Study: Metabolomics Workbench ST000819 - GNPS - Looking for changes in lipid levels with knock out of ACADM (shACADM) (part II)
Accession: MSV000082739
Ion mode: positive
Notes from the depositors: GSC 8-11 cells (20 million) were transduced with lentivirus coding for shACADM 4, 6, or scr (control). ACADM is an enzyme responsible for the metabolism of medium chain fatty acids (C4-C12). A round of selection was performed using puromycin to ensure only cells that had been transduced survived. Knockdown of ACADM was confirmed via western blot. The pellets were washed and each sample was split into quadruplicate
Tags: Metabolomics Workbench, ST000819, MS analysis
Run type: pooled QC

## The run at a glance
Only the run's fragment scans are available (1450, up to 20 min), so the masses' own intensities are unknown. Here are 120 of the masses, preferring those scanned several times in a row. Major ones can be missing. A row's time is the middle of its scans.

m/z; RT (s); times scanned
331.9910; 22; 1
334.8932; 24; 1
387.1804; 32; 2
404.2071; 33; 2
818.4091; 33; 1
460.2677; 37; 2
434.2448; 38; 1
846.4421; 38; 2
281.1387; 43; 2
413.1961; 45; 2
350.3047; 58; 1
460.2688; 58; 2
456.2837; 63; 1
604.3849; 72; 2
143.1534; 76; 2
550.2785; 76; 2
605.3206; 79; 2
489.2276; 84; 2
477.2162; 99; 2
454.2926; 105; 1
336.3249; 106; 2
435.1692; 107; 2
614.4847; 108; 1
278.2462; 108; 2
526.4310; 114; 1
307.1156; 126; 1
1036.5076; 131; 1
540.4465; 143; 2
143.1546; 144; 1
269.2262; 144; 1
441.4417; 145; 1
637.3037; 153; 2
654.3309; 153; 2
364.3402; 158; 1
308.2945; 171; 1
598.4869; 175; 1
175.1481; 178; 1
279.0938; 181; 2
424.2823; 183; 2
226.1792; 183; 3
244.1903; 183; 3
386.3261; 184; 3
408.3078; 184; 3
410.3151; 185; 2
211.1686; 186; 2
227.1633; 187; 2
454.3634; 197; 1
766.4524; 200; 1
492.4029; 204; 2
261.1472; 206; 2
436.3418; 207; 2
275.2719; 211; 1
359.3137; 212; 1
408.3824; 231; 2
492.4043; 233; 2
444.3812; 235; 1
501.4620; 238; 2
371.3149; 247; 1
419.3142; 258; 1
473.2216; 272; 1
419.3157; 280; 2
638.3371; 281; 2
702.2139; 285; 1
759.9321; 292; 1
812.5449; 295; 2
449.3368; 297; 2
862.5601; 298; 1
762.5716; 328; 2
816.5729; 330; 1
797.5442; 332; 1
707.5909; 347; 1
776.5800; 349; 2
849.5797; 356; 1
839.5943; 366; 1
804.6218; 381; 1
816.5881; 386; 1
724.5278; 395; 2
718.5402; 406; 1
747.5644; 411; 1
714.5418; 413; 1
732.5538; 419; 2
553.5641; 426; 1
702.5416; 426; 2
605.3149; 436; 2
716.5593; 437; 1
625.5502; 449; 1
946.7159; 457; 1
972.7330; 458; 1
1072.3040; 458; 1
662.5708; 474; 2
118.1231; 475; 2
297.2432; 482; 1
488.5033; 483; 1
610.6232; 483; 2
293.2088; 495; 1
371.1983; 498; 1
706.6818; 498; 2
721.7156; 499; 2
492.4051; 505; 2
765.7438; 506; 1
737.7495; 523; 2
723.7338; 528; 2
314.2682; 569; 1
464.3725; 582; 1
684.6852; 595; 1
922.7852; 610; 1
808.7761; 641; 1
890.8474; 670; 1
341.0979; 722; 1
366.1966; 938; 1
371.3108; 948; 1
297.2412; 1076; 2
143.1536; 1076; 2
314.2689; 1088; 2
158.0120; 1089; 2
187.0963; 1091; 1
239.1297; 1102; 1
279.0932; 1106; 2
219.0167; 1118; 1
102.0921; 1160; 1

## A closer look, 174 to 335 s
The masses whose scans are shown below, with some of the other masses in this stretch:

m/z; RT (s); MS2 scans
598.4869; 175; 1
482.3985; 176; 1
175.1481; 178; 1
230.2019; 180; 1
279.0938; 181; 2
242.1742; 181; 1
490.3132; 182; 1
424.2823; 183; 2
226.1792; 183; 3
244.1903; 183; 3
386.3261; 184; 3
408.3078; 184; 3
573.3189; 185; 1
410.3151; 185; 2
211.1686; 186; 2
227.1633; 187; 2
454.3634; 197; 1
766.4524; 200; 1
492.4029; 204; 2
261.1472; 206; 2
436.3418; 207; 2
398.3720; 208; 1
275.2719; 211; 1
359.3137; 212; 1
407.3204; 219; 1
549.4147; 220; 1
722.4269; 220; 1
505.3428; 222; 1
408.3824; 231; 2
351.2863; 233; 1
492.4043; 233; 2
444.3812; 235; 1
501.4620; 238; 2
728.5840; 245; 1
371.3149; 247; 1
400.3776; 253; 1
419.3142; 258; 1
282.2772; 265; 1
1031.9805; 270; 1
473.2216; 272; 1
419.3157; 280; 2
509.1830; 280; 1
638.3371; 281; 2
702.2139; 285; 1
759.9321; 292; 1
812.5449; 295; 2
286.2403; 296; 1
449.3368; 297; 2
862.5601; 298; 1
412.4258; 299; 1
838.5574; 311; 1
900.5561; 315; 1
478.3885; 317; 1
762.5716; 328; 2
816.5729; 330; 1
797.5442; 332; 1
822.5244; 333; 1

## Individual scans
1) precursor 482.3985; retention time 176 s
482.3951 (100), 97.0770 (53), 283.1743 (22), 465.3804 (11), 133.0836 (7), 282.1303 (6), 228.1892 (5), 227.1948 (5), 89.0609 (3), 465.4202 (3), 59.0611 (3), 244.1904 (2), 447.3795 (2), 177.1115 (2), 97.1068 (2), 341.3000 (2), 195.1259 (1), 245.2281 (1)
Fragments with one fitting formula: 97.0770 C5H9N2+, 59.0611 C2H7N2+. No confident formula. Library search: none.

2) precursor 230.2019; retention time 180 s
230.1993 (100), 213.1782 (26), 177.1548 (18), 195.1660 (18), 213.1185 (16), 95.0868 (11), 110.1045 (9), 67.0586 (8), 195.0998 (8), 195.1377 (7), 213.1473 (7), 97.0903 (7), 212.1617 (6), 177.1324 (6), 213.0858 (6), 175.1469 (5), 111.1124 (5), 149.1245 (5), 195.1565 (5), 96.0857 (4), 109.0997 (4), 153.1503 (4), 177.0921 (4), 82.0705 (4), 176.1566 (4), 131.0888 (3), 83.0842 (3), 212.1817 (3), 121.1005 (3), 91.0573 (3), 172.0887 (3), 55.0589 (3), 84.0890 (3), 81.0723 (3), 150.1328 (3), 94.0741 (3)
Precursor loses H2O + NH3 to 195.1660. No confident formula. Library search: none.

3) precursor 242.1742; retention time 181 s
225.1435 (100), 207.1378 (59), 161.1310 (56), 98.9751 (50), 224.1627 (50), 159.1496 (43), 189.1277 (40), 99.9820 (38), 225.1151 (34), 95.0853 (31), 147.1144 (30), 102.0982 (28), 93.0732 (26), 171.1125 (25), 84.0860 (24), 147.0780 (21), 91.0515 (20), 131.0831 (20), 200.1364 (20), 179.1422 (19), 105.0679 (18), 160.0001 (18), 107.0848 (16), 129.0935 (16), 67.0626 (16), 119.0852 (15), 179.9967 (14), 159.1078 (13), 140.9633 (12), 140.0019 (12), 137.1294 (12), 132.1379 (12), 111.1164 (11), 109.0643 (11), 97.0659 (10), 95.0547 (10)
Precursor loses H2O to 224.1627, H2O + NH3 to 207.1378. Fragments with one fitting formula: 132.1379 C7H18NO+, 111.1164 C8H15+, 107.0848 C8H11+, 95.0853 C7H11+. No confident formula. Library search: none.

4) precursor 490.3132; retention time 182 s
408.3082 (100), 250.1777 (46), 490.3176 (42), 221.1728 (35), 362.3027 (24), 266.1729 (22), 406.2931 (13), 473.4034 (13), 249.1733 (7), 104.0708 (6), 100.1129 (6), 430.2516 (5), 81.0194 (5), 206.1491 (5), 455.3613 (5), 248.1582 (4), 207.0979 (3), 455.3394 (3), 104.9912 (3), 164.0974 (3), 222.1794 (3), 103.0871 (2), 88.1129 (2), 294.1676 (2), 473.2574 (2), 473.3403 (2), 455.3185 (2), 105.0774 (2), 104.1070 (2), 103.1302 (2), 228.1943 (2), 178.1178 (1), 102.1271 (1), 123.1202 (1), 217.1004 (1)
Fragments with one fitting formula: 104.0708 C4H10NO2+, 100.1129 C6H14N+. No confident formula. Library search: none.

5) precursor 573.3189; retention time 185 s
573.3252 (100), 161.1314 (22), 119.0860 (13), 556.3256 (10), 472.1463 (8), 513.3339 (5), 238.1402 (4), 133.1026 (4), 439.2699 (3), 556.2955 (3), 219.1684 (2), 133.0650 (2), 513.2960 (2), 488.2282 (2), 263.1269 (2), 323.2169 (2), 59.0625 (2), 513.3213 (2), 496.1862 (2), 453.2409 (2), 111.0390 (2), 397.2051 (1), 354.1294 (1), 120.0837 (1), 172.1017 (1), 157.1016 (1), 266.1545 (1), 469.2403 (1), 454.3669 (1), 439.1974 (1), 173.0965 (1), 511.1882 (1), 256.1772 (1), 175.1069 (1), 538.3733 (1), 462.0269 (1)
Precursor loses C2H4O2 to 513.2960. Fragments with one fitting formula: 157.1016 C12H13+, 119.0860 C9H11+. No confident formula. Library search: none.

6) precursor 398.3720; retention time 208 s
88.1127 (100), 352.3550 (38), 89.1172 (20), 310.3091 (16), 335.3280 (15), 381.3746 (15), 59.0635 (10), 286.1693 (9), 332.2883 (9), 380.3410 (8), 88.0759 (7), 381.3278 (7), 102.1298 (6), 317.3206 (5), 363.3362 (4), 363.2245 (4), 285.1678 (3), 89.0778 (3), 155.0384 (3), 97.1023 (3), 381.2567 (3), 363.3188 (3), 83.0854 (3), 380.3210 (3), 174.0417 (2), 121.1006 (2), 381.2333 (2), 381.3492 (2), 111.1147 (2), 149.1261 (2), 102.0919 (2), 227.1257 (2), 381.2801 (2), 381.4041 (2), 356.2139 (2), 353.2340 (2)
Fragments with one fitting formula: 88.1127 C5H14N+, 88.0759 C4H10NO+. Formula candidates: C23H48N3O2+, score 0.38. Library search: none.

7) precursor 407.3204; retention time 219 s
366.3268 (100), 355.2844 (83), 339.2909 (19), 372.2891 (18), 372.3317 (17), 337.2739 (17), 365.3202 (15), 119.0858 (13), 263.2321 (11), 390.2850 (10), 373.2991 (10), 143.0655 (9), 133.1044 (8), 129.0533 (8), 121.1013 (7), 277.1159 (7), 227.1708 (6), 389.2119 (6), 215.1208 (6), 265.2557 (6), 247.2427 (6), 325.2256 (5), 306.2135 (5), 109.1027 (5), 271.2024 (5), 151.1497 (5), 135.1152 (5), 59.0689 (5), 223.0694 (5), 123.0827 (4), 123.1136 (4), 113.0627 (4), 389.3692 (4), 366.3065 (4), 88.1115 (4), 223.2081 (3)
Fragments with one fitting formula: 121.1013 C9H13+, 119.0858 C9H11+. No confident formula. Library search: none.

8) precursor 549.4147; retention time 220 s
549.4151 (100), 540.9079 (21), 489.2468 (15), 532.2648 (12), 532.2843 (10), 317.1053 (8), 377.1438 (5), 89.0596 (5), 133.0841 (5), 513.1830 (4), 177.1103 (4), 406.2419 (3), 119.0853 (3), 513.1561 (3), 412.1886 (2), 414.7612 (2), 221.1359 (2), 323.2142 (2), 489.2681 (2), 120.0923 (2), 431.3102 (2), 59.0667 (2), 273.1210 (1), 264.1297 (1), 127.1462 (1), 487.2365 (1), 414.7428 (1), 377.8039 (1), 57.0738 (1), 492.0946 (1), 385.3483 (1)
Fragments with one fitting formula: 119.0853 C9H11+, 89.0596 C4H9O2+. Often a marker: 89.0596 (polyethylene glycol unit); isomers are possible. No confident formula. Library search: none.

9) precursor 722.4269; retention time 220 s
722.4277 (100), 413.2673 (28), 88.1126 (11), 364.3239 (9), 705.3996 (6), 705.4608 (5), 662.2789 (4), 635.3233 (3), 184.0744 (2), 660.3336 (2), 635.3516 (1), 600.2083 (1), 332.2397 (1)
Precursor loses NH3 to 705.3996. Fragments with one fitting formula: 88.1126 C5H14N+. No confident formula. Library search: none.

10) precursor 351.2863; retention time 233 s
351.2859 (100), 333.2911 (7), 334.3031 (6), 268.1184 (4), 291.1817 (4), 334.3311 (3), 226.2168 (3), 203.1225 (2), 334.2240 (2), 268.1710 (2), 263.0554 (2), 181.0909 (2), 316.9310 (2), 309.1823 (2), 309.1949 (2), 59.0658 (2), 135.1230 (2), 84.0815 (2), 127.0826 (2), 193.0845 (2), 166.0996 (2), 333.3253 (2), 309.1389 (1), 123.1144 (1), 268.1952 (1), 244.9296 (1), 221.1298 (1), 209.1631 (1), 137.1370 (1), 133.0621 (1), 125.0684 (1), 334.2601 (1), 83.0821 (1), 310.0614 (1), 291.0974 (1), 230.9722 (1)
Precursor loses NH3 to 334.2601. Fragments with one fitting formula: 84.0815 C5H10N+. Often a marker: 84.0815 (lysine or pipecolate immonium); isomers are possible. No confident formula. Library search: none.

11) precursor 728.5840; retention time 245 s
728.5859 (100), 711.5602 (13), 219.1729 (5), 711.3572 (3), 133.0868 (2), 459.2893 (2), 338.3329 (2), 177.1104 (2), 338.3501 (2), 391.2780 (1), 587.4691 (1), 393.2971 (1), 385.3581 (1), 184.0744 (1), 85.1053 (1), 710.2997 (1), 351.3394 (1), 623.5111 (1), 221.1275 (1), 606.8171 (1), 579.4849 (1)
Precursor loses NH3 to 711.5602. Fragments with one fitting formula: 133.0868 C6H13O3+. Often a marker: 133.0868 (polyethylene glycol unit); isomers are possible. No confident formula. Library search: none.

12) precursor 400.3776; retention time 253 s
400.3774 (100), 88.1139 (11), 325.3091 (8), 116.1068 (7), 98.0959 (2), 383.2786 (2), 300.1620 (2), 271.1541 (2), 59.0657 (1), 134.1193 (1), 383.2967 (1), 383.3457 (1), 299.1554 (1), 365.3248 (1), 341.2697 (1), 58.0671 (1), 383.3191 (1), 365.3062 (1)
Composition C24H50NO3+; not identified further. A better scan would help confirm this.

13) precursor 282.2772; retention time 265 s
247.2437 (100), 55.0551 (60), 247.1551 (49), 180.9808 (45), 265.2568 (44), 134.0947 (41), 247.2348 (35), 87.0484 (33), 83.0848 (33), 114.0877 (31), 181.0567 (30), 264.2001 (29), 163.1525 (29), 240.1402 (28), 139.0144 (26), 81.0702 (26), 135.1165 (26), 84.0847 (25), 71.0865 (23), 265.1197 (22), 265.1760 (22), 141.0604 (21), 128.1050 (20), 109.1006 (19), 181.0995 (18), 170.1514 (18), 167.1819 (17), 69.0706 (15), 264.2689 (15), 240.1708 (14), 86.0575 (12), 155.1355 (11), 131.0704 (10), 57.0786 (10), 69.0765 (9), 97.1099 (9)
Fragments with one fitting formula: 109.1006 C8H13+, 83.0848 C6H11+, 81.0702 C6H9+, 71.0865 C5H11+, 69.0706 C5H9+, 55.0551 C4H7+. No confident formula. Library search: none.

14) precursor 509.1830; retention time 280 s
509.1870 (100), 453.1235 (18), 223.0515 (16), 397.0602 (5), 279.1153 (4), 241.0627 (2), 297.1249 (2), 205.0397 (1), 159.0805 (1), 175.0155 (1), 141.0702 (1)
Reads as metal adduct ion.

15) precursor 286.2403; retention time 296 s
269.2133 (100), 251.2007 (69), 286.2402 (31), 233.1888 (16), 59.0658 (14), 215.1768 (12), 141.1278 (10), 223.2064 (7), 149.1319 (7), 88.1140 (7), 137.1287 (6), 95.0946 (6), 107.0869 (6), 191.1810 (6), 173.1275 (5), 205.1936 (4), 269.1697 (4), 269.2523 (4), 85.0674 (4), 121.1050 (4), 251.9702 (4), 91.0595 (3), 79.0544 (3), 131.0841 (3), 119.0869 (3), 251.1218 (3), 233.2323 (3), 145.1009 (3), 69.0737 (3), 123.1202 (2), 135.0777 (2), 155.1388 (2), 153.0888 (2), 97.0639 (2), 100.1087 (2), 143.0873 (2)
Precursor loses NH3 to 269.2133. No confident formula. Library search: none.

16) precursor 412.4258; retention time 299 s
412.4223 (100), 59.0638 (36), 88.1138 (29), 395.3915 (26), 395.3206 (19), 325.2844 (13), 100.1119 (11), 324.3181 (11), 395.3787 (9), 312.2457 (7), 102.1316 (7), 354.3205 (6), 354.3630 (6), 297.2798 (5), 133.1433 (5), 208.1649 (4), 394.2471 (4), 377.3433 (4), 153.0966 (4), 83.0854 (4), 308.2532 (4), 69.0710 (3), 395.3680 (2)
Fragments with one fitting formula: 100.1119 C6H14N+, 83.0854 C6H11+. No confident formula. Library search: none.

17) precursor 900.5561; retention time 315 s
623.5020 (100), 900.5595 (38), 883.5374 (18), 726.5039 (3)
C47H83NO13P+; most likely C47H79O13P as [M+NH4]+. No structure assigned. Class: Glycerophospholipids.
Fragment ions:
  900.5595 = C47H83NO13P+ precursor
  883.5374 = C47H80O13P+

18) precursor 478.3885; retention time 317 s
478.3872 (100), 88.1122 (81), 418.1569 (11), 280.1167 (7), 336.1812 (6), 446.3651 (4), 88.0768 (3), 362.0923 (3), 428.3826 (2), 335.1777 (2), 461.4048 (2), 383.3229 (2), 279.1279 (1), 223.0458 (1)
Best ion formula, uncertain: C29H52NO4+. A better scan would help confirm this.
Fragment ions:
  478.3872 = C29H52NO4+ precursor
  446.3651 = C28H48NO3+
  88.1122 = C5H14N+

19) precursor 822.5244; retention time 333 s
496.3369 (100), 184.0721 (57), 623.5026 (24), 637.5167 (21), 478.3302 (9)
C45H77NO10P+; most likely C45H76NO10P as [M+H]+. No structure assigned.
Fragment ions:
  184.0721 = C5H15NO4P+

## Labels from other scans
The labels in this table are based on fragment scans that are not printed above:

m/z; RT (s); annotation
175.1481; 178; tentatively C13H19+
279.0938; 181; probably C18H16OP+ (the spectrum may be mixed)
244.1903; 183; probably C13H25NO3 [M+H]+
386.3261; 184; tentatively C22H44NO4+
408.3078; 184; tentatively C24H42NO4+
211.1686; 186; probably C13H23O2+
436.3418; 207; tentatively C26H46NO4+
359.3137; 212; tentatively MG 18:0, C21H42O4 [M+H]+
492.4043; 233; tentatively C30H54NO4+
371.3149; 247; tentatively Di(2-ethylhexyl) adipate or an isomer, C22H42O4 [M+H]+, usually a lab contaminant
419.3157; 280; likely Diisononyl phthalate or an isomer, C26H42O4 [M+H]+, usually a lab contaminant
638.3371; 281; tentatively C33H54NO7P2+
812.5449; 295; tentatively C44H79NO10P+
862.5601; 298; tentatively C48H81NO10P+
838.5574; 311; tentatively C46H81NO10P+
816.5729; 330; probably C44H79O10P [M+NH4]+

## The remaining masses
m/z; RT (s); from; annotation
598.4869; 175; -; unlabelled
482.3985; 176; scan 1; unlabelled
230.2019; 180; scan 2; unlabelled
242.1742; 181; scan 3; unlabelled
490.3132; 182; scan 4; unlabelled
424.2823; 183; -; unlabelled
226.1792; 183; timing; probably [M+H-H2O]+ of the molecule that gives 244.1903 (C13H25NO3)
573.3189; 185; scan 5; unlabelled
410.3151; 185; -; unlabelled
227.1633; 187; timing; probably [M+H-NH3]+ of the molecule that gives 244.1903 (C13H25NO3)
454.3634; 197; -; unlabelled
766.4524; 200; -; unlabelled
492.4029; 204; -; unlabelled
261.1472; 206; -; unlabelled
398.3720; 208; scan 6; unlabelled
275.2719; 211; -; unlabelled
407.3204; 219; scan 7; unlabelled
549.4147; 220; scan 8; unlabelled
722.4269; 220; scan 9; unlabelled
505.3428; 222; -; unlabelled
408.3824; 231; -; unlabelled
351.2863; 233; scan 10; unlabelled
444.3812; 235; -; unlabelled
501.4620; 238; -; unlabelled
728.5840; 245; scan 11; unlabelled
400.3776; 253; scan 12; probably C24H50NO3+
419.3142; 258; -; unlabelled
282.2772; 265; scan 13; unlabelled
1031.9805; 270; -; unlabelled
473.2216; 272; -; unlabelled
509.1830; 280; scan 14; probably a metal adduct ion
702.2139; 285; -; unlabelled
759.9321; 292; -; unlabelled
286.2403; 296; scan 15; unlabelled
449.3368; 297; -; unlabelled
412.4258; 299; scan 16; unlabelled
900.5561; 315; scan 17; probably C47H79O13P [M+NH4]+
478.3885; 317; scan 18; tentatively C29H52NO4+
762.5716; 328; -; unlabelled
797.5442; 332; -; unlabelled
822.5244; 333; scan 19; probably C45H76NO10P [M+H]+

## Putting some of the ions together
- At 183 s, 3 masses probably come from one molecule, C13H25NO3: 244.1903 [M+H]+, 226.1792 [M+H-H2O]+ and 227.1633 [M+H-NH3]+.